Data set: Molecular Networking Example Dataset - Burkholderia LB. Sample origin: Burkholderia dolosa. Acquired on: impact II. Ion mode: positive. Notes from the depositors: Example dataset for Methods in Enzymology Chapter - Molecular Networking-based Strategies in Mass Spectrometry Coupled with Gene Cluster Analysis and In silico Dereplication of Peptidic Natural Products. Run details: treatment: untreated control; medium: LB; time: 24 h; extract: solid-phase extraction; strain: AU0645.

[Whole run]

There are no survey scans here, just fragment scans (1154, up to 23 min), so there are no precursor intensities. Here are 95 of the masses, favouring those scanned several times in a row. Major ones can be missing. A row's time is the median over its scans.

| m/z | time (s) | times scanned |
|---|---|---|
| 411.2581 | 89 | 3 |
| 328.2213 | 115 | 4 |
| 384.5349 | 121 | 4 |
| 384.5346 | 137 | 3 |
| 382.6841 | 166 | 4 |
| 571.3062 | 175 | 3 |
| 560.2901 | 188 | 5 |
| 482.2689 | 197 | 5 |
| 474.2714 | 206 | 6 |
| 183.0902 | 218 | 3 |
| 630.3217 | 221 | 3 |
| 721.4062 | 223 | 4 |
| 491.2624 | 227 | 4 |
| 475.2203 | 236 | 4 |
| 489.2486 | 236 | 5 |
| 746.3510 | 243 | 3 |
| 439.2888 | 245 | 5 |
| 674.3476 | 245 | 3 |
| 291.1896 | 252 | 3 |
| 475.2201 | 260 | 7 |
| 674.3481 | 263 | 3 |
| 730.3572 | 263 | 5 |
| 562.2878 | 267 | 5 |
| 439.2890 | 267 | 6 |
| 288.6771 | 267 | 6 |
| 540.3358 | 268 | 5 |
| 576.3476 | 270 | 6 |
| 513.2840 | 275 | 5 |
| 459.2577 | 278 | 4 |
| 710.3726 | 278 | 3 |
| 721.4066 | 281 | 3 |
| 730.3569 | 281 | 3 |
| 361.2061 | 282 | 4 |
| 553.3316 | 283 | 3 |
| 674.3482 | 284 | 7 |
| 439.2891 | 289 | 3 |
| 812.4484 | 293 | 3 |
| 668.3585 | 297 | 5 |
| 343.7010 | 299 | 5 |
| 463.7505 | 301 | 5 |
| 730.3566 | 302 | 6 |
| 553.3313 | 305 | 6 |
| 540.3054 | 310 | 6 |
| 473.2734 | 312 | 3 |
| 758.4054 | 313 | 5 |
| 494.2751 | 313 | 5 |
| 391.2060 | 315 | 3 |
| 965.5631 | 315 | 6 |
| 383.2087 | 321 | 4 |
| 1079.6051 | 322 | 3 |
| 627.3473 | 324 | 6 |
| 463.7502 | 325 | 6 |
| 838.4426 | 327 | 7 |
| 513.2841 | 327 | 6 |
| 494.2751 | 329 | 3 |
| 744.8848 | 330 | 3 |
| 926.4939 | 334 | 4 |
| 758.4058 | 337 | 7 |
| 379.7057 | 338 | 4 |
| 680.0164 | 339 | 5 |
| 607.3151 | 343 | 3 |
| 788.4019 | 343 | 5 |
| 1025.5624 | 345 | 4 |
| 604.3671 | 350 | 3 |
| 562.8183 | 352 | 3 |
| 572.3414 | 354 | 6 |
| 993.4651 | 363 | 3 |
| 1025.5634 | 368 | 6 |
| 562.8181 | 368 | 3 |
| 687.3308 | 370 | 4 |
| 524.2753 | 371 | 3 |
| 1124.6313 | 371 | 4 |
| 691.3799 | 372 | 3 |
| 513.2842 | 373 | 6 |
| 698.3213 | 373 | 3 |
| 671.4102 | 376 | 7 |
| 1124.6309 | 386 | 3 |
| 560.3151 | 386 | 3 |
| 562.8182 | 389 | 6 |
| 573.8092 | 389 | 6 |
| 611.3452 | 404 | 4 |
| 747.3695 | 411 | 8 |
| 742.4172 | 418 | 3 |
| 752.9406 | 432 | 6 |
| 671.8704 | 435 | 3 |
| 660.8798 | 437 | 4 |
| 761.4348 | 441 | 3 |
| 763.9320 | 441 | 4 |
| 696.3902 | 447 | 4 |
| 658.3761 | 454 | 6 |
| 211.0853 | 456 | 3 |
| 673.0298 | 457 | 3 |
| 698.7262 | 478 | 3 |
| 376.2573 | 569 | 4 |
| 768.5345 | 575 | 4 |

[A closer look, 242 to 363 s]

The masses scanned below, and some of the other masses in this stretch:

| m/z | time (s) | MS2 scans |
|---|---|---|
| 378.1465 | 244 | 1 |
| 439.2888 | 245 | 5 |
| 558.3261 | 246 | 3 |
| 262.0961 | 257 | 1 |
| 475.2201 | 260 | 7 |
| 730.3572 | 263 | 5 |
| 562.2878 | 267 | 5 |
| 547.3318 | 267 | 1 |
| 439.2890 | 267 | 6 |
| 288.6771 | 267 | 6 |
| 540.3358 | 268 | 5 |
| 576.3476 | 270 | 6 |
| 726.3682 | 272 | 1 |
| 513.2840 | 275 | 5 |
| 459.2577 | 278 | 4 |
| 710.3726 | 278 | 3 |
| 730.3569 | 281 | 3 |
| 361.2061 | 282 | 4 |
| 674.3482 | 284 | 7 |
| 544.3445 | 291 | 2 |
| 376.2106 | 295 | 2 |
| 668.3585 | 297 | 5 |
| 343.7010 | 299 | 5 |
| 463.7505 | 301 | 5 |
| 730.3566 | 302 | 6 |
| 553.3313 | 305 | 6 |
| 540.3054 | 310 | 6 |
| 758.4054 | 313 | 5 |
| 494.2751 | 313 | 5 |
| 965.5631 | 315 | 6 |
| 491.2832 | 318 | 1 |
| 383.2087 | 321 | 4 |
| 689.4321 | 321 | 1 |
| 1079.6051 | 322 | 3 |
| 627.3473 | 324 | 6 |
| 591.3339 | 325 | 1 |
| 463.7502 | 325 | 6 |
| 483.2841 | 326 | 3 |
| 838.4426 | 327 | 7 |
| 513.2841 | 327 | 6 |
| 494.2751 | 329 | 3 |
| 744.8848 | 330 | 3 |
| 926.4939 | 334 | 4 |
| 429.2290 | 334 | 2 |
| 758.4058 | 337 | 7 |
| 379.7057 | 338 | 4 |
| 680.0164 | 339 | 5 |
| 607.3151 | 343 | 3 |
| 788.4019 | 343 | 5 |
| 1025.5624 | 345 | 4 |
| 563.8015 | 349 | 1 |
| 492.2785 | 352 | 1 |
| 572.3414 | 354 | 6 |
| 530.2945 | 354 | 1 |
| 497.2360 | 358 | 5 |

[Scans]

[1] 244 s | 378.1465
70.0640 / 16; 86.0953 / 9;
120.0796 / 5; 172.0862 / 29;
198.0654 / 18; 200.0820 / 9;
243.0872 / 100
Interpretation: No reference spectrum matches. Ranked ion formulas (unconfirmed): C18H24N3O4S+, score 0.58. If right, neutral C18H23N3O4S, [M+H]+. If C18H24N3O4S+: assigned ions: 200.0820 C11H10N3O+, 198.0654 C11H8N3O+, 172.0862 C10H10N3+, 120.0796 C8H10N+, 86.0953 C5H12N+, 70.0640 C4H8N+.

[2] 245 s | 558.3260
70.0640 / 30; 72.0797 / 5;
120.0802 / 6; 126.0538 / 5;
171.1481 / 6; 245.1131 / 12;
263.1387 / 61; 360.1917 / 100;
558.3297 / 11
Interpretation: Likely CC(C)C(N)C(=O)NC(C(=O)N1CCCC1C(=O)N1CCCC1C(=O)NC(Cc1ccccc1)C(=O)O)C(C)C or a close isomer (C29H43N5O6, [M+H]+). Confidence 0.75. Likely class: Polypeptides.
Peak formulas, by exact mass:
  70.0640 C4H8N+
  72.0797 C4H10N+
  120.0802 C8H10N+
  126.0538 C6H8NO2+
  171.1481 C9H19N2O+
  245.1131 C10H17N2O5+
  263.1387 C14H19N2O3+
  360.1917 C19H26N3O4+
  558.3297 C29H44N5O6+ (precursor)

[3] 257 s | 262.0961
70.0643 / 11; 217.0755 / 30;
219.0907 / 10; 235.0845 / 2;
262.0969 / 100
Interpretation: Ion C16H12N3O+, likely [M+H]+ of C16H11N3O; structure open. Confidence 0.89.
Peak formulas, by exact mass:
  217.0755 C15H9N2+ (CH3NO lost)
  219.0907 C15H11N2+ (HNCO lost)
  235.0845 C15H11N2O+ (HCN lost)
  262.0969 C16H12N3O+ (precursor)

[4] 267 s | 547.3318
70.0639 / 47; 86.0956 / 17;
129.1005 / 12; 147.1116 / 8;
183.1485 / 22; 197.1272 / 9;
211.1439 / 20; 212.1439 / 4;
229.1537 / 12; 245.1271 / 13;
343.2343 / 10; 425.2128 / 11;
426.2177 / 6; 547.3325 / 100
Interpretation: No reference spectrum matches. Formula: undetermined. Small ions: 86.0956 C5H12N+, 70.0639 C4H8N+. Possible markers: 86.0956 (leucine or isoleucine immonium), 70.0639 (proline immonium).

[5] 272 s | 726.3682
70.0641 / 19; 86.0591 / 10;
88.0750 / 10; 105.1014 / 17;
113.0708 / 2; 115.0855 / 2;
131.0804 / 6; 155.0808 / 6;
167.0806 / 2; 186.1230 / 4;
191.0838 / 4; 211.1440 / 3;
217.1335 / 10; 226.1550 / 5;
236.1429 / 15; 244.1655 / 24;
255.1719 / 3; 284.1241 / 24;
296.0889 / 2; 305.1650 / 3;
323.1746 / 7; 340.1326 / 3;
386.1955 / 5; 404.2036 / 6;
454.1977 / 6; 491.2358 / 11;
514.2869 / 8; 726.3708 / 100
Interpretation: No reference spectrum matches. Formula: undetermined. Small ions: 115.0855 C5H11N2O+, 105.1014 C4H13N2O+, 88.0750 C4H10NO+, 86.0591 C4H8NO+, 70.0641 C4H8N+. Possible markers: 70.0641 (proline immonium).

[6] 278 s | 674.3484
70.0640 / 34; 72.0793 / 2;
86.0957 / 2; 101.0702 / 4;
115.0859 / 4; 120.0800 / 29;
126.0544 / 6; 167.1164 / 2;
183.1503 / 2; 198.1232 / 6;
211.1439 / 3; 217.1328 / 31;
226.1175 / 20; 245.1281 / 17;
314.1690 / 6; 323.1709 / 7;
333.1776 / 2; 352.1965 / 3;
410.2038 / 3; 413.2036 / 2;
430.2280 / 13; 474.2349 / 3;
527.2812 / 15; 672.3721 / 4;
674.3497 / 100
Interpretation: Likely CC(C)C(NC(=O)C(CO)NC(=O)C(CCC(N)=O)NC(=O)C1CCCN1C(=O)C1CCCN1C(=O)C(N)Cc1ccccc1)C(=O)O or a close isomer (C32H47N7O9, [M+H]+). Confidence 0.75. Likely class: Polypeptides.
Peak formulas, by exact mass:
  70.0640 C4H8N+
  72.0793 C4H10N+
  86.0957 C5H12N+
  101.0702 C4H9N2O+
  115.0859 C5H11N2O+
  120.0800 C8H10N+
  126.0544 C6H8NO2+
  183.1503 C10H19N2O+
  198.1232 C9H16N3O2+
  211.1439 C11H19N2O2+
  217.1328 C13H17N2O+
  226.1175 C10H16N3O3+
  245.1281 C14H17N2O2+
  474.2349 C23H32N5O6+
  674.3497 C32H48N7O9+ (precursor)

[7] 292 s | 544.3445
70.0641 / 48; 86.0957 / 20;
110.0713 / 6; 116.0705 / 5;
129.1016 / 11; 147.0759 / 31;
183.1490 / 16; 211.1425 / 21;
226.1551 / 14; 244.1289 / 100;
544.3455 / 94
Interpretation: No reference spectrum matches. Formula: undetermined. Small ions: 86.0957 C5H12N+, 70.0641 C4H8N+. Possible markers: 86.0957 (leucine or isoleucine immonium), 70.0641 (proline immonium).

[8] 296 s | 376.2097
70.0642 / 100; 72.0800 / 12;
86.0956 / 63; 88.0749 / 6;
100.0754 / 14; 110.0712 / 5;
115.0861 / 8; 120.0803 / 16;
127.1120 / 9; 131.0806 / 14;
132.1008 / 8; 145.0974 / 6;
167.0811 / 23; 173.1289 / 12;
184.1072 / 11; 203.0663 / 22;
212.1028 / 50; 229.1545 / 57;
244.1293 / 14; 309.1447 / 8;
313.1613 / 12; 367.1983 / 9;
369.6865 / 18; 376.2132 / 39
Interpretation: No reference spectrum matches. Formula: undetermined. Neutral losses: C8H13NO5 to 173.1289. Small ions: 115.0861 C5H11N2O+, 88.0749 C4H10NO+, 86.0956 C5H12N+, 72.0800 C4H10N+, 70.0642 C4H8N+. Possible markers: 86.0956 (leucine or isoleucine immonium), 70.0642 (proline immonium).

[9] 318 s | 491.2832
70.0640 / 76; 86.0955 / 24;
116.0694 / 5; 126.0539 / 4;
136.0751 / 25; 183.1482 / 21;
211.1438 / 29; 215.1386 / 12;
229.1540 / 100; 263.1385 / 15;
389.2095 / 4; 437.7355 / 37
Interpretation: Ion formula probably C25H39N4O6+. Confidence 0.57.
Peak formulas, by exact mass:
  70.0640 C4H8N+
  86.0955 C5H12N+
  116.0694 C5H10NO2+
  126.0539 C6H8NO2+
  136.0751 C8H10NO+
  183.1482 C10H19N2O+
  211.1438 C11H19N2O2+
  215.1386 C10H19N2O3+
  229.1540 C11H21N2O3+
  263.1385 C14H19N2O3+

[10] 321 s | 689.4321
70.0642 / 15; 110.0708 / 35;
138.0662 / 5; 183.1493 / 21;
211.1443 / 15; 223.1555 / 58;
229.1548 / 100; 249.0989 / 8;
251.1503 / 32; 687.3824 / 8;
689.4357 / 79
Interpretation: Tentatively CC(C)CC(NC(=O)C1CCCN1C(=O)C(CC(C)C)NC(=O)C1CCCN1C(=O)C(CC(C)C)NC(=O)C(N)Cc1cnc[nH]1)C(=O)O or a related isomer (C34H56N8O7, [M+H]+). Confidence 0.51.
Structure candidates for C34H56N8O7 [M+H]+, most likely first:
  31% CC(C)CC(NC(=O)C1CCCN1C(=O)C(CC(C)C)NC(=O)C1CCCN1C(=O)C(CC(C)C)NC(=O)C(N)Cc1cnc[nH]1)C(=O)O
  4% CC(C)CC(N)C(=O)NC(Cc1cnc[nH]1)C(=O)NC(CC(C)C)C(=O)N1CCCC1C(=O)NC(CC(C)C)C(=O)N1CCCC1C(=O)O
  65% none of these
Peak formulas, by exact mass:
  70.0642 C4H8N+
  110.0708 C5H8N3+
  138.0662 C6H8N3O+
  183.1493 C10H19N2O+
  211.1443 C11H19N2O2+
  229.1548 C11H21N2O3+
  689.4357 C34H57N8O7+ (precursor)

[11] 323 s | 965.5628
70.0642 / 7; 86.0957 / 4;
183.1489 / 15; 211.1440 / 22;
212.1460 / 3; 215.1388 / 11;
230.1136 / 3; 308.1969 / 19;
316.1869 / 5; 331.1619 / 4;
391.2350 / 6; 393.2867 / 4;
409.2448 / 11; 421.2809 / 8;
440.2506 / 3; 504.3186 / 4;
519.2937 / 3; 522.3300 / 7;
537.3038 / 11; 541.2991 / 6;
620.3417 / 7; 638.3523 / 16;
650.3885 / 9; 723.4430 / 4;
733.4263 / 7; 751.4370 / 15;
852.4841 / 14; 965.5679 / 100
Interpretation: Tentatively CCC(C)C(N)C(=O)N1CCCC1C(=O)N1CCCC1C(=O)NC(CC(C)C)C(=O)NC(C(=O)NC(CCC(N)=O)C(=O)NC(C(=O)N1CCCC1C(=O)NC(C(=O)O)C(C)C)C(C)O)C(C)O or a related isomer (C45H76N10O13, [M+H]+). Confidence 0.51. Likely class: Polypeptides.
Peak formulas, by exact mass:
  70.0642 C4H8N+
  86.0957 C5H12N+
  183.1489 C10H19N2O+
  211.1440 C11H19N2O2+
  215.1388 C10H19N2O3+
  965.5679 C45H77N10O13+ (precursor)

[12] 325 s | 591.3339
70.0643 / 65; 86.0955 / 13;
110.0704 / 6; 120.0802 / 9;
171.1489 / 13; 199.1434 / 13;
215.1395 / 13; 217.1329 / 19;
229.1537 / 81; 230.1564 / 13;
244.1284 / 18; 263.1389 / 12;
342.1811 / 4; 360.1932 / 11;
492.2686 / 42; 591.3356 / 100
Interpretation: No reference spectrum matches. Formula: undetermined. Small ions: 86.0955 C5H12N+, 70.0643 C4H8N+. Possible markers: 86.0955 (leucine or isoleucine immonium), 70.0643 (proline immonium).

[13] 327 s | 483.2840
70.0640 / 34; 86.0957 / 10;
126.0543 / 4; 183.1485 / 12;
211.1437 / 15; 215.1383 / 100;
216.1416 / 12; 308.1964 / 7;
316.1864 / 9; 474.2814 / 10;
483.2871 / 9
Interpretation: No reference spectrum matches. Formula: undetermined. Small ions: 86.0957 C5H12N+, 70.0640 C4H8N+. Possible markers: 70.0640 (proline immonium).

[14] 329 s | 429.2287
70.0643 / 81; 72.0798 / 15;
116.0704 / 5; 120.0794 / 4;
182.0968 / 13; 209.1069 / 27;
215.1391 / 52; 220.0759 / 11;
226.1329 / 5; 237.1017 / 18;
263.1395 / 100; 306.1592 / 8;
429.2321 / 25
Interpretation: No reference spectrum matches. Ranked ion formulas (unconfirmed): C26H29N4O2+, score 0.14. Small ions: 116.0704 C5H10NO2+, 72.0798 C4H10N+, 70.0643 C4H8N+. Possible markers: 70.0643 (proline immonium).

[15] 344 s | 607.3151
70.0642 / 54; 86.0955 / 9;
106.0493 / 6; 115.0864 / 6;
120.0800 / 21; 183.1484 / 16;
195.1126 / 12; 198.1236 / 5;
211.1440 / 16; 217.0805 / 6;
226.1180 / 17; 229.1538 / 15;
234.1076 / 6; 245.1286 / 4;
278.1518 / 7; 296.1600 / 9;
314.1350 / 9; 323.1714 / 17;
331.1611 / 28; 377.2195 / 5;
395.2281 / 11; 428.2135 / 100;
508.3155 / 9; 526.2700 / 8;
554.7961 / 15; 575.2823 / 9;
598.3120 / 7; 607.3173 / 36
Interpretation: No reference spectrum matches. Formula: undetermined. Small ions: 115.0864 C5H11N2O+, 106.0493 C3H8NO3+, 86.0955 C5H12N+, 70.0642 C4H8N+. Possible markers: 70.0642 (proline immonium).

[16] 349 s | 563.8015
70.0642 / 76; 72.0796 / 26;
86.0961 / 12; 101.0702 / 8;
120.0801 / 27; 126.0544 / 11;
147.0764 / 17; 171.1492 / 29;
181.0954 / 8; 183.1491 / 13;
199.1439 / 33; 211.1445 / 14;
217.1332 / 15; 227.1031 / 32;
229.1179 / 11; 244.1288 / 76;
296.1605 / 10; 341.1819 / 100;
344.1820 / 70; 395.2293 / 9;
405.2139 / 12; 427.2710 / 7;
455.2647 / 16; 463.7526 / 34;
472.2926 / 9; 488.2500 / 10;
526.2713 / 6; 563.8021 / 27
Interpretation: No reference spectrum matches. Formula: undetermined. Small ions: 101.0702 C4H9N2O+, 86.0961 C5H12N+, 72.0796 C4H10N+, 70.0642 C4H8N+. Possible markers: 70.0642 (proline immonium).

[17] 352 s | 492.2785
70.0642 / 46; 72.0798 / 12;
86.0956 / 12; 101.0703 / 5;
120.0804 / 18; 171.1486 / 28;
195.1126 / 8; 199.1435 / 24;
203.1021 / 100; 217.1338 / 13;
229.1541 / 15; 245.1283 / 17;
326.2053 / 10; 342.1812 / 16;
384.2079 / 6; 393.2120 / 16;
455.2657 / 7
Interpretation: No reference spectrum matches. Formula: undetermined. Small ions: 86.0956 C5H12N+, 72.0798 C4H10N+, 70.0642 C4H8N+. Possible markers: 70.0642 (proline immonium).

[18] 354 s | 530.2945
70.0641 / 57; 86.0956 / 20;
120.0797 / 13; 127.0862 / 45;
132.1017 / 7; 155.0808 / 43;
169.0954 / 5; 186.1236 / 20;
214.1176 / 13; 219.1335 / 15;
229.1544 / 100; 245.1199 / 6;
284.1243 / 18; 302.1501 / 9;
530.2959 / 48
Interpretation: Tentatively CCC(C)C(NC(=O)C1CCCN1C(=O)C(Cc1ccccc1)NC(=O)C1CCCN1C(=O)CN)C(=O)O or a related isomer (C27H39N5O6, [M+H]+). Confidence 0.52. Likely class: Polypeptides.
Structure candidates for C27H39N5O6 [M+H]+, most likely first:
  41% CCC(C)C(NC(=O)C1CCCN1C(=O)C(Cc1ccccc1)NC(=O)C1CCCN1C(=O)CN)C(=O)O
  18% CC(C)CC(NC(=O)C1CCCN1C(=O)C(Cc1ccccc1)NC(=O)C1CCCN1C(=O)CN)C(=O)O
  41% none of these
Peak formulas, by exact mass:
  70.0641 C4H8N+
  86.0956 C5H12N+
  120.0797 C8H10N+
  127.0862 C6H11N2O+
  132.1017 C6H14NO2+
  155.0808 C7H11N2O2+
  186.1236 C8H16N3O2+
  214.1176 C9H16N3O3+
  219.1335 C9H19N2O4+
  229.1544 C11H21N2O3+
  284.1243 C12H18N3O5+
  302.1501 C16H20N3O3+
  530.2959 C27H40N5O6+ (precursor)

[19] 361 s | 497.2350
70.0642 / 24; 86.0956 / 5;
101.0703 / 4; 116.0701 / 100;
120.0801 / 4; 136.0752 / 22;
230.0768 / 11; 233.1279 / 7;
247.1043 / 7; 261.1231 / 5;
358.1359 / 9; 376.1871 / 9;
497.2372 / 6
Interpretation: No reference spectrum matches. Formula: undetermined. Small ions: 116.0701 C5H10NO2+, 86.0956 C5H12N+, 70.0642 C4H8N+. Possible markers: 70.0642 (proline immonium).

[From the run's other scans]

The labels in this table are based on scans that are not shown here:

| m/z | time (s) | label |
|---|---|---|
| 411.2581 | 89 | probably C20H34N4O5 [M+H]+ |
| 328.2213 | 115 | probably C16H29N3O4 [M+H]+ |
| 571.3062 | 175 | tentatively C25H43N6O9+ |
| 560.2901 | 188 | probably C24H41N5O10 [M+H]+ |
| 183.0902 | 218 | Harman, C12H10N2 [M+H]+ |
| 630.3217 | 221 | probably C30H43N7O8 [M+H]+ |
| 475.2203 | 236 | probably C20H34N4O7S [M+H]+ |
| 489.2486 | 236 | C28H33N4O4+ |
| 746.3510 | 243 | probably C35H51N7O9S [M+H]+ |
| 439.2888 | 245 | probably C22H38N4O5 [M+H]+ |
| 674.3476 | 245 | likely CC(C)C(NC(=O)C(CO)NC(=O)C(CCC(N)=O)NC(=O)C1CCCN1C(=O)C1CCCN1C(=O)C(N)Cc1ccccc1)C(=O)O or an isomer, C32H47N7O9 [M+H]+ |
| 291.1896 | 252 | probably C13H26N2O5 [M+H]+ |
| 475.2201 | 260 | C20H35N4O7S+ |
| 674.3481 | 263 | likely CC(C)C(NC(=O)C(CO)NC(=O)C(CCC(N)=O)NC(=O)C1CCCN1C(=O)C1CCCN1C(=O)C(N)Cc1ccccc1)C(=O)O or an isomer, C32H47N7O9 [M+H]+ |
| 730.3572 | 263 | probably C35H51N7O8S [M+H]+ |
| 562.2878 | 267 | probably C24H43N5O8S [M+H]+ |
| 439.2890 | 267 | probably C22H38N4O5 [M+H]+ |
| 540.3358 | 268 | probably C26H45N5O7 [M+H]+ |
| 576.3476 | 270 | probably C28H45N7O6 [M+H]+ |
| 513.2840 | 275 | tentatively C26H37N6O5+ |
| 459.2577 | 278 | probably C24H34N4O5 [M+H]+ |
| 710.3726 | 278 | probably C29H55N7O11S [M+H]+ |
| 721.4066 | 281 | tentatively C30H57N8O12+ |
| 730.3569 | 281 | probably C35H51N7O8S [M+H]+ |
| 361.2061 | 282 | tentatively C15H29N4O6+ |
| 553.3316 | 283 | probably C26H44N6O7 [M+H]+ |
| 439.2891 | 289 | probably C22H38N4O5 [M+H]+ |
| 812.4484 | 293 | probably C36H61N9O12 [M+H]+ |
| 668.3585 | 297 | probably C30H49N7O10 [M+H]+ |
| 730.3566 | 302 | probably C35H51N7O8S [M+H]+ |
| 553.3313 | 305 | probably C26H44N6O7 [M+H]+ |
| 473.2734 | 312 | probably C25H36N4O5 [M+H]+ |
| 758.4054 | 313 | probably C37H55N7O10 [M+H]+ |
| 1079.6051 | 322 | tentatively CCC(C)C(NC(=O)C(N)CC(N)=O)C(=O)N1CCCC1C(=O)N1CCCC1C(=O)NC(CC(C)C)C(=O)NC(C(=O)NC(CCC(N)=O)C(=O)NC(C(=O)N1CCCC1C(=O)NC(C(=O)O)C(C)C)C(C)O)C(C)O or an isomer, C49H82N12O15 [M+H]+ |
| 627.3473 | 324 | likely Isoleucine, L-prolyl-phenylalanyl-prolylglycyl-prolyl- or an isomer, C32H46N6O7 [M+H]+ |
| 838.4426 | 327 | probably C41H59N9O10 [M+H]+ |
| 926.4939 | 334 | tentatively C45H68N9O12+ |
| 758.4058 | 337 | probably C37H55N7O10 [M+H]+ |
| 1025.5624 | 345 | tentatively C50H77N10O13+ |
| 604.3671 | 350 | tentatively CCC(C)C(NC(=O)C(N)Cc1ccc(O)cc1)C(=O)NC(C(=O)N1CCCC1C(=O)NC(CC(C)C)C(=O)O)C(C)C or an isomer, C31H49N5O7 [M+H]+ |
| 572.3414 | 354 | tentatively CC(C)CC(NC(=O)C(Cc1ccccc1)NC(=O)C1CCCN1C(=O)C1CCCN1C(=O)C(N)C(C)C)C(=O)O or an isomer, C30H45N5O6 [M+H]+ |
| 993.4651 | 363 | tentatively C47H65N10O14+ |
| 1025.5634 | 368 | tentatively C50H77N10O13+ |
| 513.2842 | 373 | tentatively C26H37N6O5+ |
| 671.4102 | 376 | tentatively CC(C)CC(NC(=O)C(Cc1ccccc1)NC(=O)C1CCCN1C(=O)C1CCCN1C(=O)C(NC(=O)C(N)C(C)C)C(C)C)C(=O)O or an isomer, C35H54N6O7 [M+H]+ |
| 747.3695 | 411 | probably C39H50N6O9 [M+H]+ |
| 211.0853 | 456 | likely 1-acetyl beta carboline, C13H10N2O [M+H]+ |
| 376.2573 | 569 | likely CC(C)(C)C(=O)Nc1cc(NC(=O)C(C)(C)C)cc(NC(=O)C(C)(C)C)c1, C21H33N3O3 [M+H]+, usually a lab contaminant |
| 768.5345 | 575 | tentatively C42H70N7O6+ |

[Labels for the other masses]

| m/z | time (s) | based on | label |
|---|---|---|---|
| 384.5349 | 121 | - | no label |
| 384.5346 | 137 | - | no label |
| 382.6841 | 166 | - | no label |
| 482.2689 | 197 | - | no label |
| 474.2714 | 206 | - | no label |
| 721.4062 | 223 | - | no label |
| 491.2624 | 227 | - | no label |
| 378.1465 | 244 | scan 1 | no label |
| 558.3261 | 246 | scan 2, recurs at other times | likely CC(C)C(N)C(=O)NC(C(=O)N1CCCC1C(=O)N1CCCC1C(=O)NC(Cc1ccccc1)C(=O)O)C(C)C or an isomer, C29H43N5O6 [M+H]+ (perhaps background, or a peak's tail) |
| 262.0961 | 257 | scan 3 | probably C16H11N3O [M+H]+ |
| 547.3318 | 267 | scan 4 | no label |
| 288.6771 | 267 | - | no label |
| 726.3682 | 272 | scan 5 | no label |
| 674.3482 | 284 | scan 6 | likely CC(C)C(NC(=O)C(CO)NC(=O)C(CCC(N)=O)NC(=O)C1CCCN1C(=O)C1CCCN1C(=O)C(N)Cc1ccccc1)C(=O)O or an isomer, C32H47N7O9 [M+H]+ |
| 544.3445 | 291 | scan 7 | no label |
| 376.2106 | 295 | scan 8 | no label |
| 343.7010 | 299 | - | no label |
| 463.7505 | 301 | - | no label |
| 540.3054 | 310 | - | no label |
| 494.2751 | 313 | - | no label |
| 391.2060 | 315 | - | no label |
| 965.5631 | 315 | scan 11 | tentatively CCC(C)C(N)C(=O)N1CCCC1C(=O)N1CCCC1C(=O)NC(CC(C)C)C(=O)NC(C(=O)NC(CCC(N)=O)C(=O)NC(C(=O)N1CCCC1C(=O)NC(C(=O)O)C(C)C)C(C)O)C(C)O or an isomer, C45H76N10O13 [M+H]+ |
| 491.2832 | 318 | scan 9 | tentatively C25H39N4O6+ |
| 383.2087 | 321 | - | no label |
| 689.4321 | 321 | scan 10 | tentatively CC(C)CC(NC(=O)C1CCCN1C(=O)C(CC(C)C)NC(=O)C1CCCN1C(=O)C(CC(C)C)NC(=O)C(N)Cc1cnc[nH]1)C(=O)O or an isomer, C34H56N8O7 [M+H]+ |
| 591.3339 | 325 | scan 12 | no label |
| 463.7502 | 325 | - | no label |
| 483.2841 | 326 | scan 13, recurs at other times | no label (perhaps background, or a peak's tail) |
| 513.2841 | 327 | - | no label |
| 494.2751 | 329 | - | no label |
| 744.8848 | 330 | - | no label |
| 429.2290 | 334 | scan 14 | no label |
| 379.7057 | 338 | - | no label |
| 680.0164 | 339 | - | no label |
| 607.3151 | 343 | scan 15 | no label |
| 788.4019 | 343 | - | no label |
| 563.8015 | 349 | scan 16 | no label |
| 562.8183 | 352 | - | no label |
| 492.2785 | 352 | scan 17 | no label |
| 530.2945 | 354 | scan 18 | tentatively CCC(C)C(NC(=O)C1CCCN1C(=O)C(Cc1ccccc1)NC(=O)C1CCCN1C(=O)CN)C(=O)O or an isomer, C27H39N5O6 [M+H]+ |
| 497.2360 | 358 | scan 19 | no label |
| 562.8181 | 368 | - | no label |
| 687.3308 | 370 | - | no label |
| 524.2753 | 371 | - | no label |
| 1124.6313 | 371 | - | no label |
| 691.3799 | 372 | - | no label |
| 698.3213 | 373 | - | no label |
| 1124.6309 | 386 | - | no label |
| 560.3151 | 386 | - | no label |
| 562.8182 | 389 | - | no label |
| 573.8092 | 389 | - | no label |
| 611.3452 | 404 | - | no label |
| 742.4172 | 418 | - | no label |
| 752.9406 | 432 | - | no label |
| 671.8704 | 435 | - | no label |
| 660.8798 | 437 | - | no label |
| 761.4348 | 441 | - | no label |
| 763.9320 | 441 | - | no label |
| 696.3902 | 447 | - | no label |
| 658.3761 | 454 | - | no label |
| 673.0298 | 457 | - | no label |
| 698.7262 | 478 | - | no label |